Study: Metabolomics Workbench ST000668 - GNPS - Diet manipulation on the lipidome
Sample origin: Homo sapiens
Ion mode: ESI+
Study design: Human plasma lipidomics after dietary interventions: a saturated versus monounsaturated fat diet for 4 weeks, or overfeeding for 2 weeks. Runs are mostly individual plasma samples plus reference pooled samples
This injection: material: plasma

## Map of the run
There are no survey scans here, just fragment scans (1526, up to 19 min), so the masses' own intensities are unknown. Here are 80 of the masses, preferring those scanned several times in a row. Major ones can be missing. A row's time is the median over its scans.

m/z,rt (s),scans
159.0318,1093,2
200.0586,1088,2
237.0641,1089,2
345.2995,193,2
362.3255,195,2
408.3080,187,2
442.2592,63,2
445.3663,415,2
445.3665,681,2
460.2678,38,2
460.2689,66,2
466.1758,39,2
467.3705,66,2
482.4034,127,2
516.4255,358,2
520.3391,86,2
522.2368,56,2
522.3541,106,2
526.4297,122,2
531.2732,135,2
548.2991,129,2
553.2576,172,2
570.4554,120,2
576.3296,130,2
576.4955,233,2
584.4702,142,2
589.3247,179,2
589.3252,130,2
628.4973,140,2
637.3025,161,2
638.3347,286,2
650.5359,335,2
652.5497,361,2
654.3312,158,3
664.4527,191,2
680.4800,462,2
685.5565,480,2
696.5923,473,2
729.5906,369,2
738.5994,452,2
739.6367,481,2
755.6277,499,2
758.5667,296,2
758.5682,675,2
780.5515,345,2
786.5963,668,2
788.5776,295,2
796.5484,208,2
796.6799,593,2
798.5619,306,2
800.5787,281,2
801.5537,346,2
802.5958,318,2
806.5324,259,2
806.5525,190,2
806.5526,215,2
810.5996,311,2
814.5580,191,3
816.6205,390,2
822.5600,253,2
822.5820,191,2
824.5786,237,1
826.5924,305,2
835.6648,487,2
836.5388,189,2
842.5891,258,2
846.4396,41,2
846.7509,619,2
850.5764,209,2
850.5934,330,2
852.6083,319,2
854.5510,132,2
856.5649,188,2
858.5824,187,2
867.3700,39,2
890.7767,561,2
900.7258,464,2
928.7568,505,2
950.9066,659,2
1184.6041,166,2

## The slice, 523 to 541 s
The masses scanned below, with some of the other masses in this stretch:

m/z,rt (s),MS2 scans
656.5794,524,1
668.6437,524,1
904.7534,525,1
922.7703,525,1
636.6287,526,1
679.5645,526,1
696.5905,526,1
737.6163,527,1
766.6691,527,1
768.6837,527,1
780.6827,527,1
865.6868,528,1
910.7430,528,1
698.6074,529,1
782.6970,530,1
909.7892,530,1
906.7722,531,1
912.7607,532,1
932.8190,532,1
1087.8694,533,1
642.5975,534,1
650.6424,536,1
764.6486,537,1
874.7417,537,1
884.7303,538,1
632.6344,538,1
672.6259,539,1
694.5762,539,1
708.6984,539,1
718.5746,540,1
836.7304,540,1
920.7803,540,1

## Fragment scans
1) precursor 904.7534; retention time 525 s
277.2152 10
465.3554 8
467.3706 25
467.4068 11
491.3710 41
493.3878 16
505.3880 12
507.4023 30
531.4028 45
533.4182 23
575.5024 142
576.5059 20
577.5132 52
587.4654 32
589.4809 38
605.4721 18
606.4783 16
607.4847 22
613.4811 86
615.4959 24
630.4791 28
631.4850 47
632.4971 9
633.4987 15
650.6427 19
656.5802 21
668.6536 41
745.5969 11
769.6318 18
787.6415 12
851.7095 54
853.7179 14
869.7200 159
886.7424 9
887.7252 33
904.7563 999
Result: Composition C55H102NO8+; not identified further.
Assigned peaks: 277.2152 = C18H29O2+; 465.3554 = C28H49O5+; 467.3706 = C28H51O5+; 467.4068 = C29H55O4+; 491.3710 = C30H51O5+; 493.3878 = C30H53O5+; 505.3880 = C31H53O5+; 507.4023 = C31H55O5+; 531.4028 = C33H55O5+; 533.4182 = C33H57O5+; 575.5024 = C37H67O4+; 587.4654 = C37H63O5+; 589.4809 = C37H65O5+; 615.4959 = C39H67O5+; 650.6427 = C42H84NO3+; 656.5802 = C39H78NO6+; 668.6536 = C42H86NO4+; 745.5969 = C46H81O7+; 787.6415 = C49H87O7+; 851.7095 = C55H95O6+; 869.7200 = C55H97O7+; 886.7424 = C55H100NO7+; 904.7563 = C55H102NO8+ precursor

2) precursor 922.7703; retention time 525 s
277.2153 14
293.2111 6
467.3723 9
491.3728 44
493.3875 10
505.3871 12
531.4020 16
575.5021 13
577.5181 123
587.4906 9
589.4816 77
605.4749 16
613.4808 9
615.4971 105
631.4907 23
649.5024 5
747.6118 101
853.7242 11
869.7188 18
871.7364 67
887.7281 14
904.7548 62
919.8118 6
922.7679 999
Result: Tentative composition C55H104NO9+.
Assigned peaks: 277.2153 = C18H29O2+; 293.2111 = C18H29O3+; 467.3723 = C28H51O5+; 491.3728 = C30H51O5+; 493.3875 = C30H53O5+; 505.3871 = C31H53O5+; 575.5021 = C37H67O4+; 577.5181 = C37H69O4+; 589.4816 = C37H65O5+; 605.4749 = C37H65O6+; 649.5024 = C39H69O7+; 747.6118 = C46H83O7+; 869.7188 = C55H97O7+; 887.7281 = C55H99O8+; 904.7548 = C55H102NO8+; 922.7679 = C55H104NO9+ precursor

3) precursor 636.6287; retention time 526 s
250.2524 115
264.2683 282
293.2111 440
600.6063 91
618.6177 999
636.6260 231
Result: C41H82NO3+; most likely C41H81NO3 as [M+H]+. No structure assigned. This scan alone may not settle the call.
Assigned peaks: 250.2524 = C17H32N+; 264.2683 = C18H34N+; 600.6063 = C41H78NO+; 618.6177 = C41H80NO2+; 636.6260 = C41H82NO3+ precursor

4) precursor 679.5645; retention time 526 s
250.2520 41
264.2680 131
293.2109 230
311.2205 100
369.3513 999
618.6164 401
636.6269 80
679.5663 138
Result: Composition C45H75O4+; not identified further.
Assigned peaks: 293.2109 = C18H29O3+; 311.2205 = C18H31O4+; 369.3513 = C27H45+; 679.5663 = C45H75O4+ precursor

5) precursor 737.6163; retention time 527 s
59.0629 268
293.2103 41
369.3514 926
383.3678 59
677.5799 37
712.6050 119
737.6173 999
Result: Tentative composition C47H81N2O4+. This ion alone may not settle the call.
Assigned peaks: 293.2103 = C18H29O3+; 369.3514 = C27H45+; 383.3678 = C28H47+; 737.6173 = C47H81N2O4+ precursor

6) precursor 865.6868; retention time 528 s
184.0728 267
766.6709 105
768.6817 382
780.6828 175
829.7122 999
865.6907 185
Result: Tentative composition C53H94NaO7+. This ion alone may not settle the call.

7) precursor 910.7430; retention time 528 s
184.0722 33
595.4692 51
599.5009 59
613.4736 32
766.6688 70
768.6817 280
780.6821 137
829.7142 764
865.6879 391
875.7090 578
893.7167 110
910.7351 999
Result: Losses from the precursor: NH3 to 893.7167, H2O + NH3 to 875.7090, C2H7N to 865.6879. Formula: undetermined. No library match.

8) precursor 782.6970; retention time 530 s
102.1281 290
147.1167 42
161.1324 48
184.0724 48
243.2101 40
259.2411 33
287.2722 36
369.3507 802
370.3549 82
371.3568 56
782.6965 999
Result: By mass alone: 161.1324 C12H17+, 147.1167 C11H15+, 102.1281 C6H16N+. Formula: undetermined. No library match.

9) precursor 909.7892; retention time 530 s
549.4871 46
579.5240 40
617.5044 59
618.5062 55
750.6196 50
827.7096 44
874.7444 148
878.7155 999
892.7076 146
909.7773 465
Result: Tentative composition C59H105O6+.

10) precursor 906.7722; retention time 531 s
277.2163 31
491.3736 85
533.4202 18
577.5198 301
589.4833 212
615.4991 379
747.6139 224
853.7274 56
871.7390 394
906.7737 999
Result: [M+NH4]+ of C55H100O8. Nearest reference: TG 52:3;O2; the fit is partial.
Assigned peaks: 277.2163 = C18H29O2+; 491.3736 = C30H51O5+; 533.4202 = C33H57O5+; 589.4833 = C37H65O5+; 747.6139 = C46H83O7+; 871.7390 = C55H99O7+; 906.7737 = C55H104NO8+ precursor

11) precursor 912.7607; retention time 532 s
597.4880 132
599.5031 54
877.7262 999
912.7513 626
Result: Losses from the precursor: H2O + NH3 to 877.7262. Formula: undetermined. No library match.

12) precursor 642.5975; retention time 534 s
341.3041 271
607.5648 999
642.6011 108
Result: Tentative composition C39H80NO5+.
Assigned peaks: 341.3041 = C21H41O3+; 607.5648 = C39H75O4+; 642.6011 = C39H80NO5+ precursor

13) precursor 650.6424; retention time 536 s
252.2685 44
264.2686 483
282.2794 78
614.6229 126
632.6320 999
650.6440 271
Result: Cer 18:1;O2/24:0, C42H83NO3, [M+H]+; ceramide by its class-specific fragments.
Assigned peaks: 252.2685 = C17H34N+; 264.2686 = C18H34N+; 282.2794 = C18H36NO+; 614.6229 = C42H80NO+; 632.6320 = C42H82NO2+; 650.6440 = C42H84NO3+ precursor

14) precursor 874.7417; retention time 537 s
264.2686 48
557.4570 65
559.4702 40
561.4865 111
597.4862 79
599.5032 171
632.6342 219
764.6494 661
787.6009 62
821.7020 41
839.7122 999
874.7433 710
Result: Tentative composition C54H100NO7+.
Assigned peaks: 264.2686 = C18H34N+; 557.4570 = C36H61O4+; 559.4702 = C36H63O4+; 561.4865 = C36H65O4+; 599.5032 = C39H67O4+; 632.6342 = C42H82NO2+; 764.6494 = C47H88O7+•; 821.7020 = C54H93O5+; 839.7122 = C54H95O6+; 874.7433 = C54H100NO7+ precursor

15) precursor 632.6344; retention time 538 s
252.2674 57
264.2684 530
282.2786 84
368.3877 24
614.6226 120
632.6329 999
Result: Appears at about the same time as scan 13, and the two masses fit one molecule, C42H83NO3, as [M+H]+ there and [M+H-H2O]+ here. The ion is then C42H82NO2+.
Assigned peaks: 252.2674 = C17H34N+; 264.2684 = C18H34N+; 282.2786 = C18H36NO+; 368.3877 = C24H50NO+; 614.6226 = C42H80NO+; 632.6329 = C42H82NO2+ precursor

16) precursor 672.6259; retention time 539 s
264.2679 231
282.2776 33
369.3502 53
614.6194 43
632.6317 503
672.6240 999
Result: Appears at about the same time as scan 13, and the two masses fit one molecule, C42H83NO3, as [M+H]+ there and [M+Na]+ here. So this ion is probably C42H83NNaO3+.
Assigned peaks: 264.2679 = C18H34N+; 282.2776 = C18H36NO+; 672.6240 = C42H83NNaO3+ precursor

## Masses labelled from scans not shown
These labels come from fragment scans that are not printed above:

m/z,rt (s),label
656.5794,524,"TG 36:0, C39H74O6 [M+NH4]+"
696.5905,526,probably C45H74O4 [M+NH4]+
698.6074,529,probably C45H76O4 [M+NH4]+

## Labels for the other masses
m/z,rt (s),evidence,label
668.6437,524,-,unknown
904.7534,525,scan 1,C55H102NO8+
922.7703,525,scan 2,tentatively C55H104NO9+
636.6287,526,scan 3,probably C41H81NO3 [M+H]+
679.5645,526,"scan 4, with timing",probably [M+H]+ of the molecule that gives 696.5905 (C45H74O4)
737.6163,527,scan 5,tentatively C47H81N2O4+
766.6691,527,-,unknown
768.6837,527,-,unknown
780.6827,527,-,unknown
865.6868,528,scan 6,tentatively C53H94NaO7+
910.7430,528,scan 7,unknown
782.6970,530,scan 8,unknown
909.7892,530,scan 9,tentatively C59H105O6+
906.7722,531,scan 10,"tentatively TG 52:3;O2 or an isomer, C55H100O8 [M+NH4]+"
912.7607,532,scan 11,unknown
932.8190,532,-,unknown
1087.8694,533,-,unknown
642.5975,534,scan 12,tentatively C39H80NO5+
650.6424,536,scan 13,"Cer 18:1;O2/24:0, C42H83NO3 [M+H]+"
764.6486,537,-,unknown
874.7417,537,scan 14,tentatively C54H100NO7+
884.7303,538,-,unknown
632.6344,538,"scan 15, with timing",probably [M+H-H2O]+ of the molecule that gives 650.6424 (Cer 18:1;O2/24:0)
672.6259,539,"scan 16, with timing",probably [M+Na]+ of the molecule that gives 650.6424 (Cer 18:1;O2/24:0)
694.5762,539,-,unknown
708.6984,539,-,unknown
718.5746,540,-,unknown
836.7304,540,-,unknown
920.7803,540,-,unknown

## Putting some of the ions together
- At 526 s, 2 masses probably come from one molecule, C45H74O4: 696.5905 [M+NH4]+ and 679.5645 [M+H]+.
- At 536 s, 3 masses probably come from one molecule, Cer 18:1;O2/24:0 (C42H83NO3): 650.6424 [M+H]+, 672.6259 [M+Na]+ and 632.6344 [M+H-H2O]+.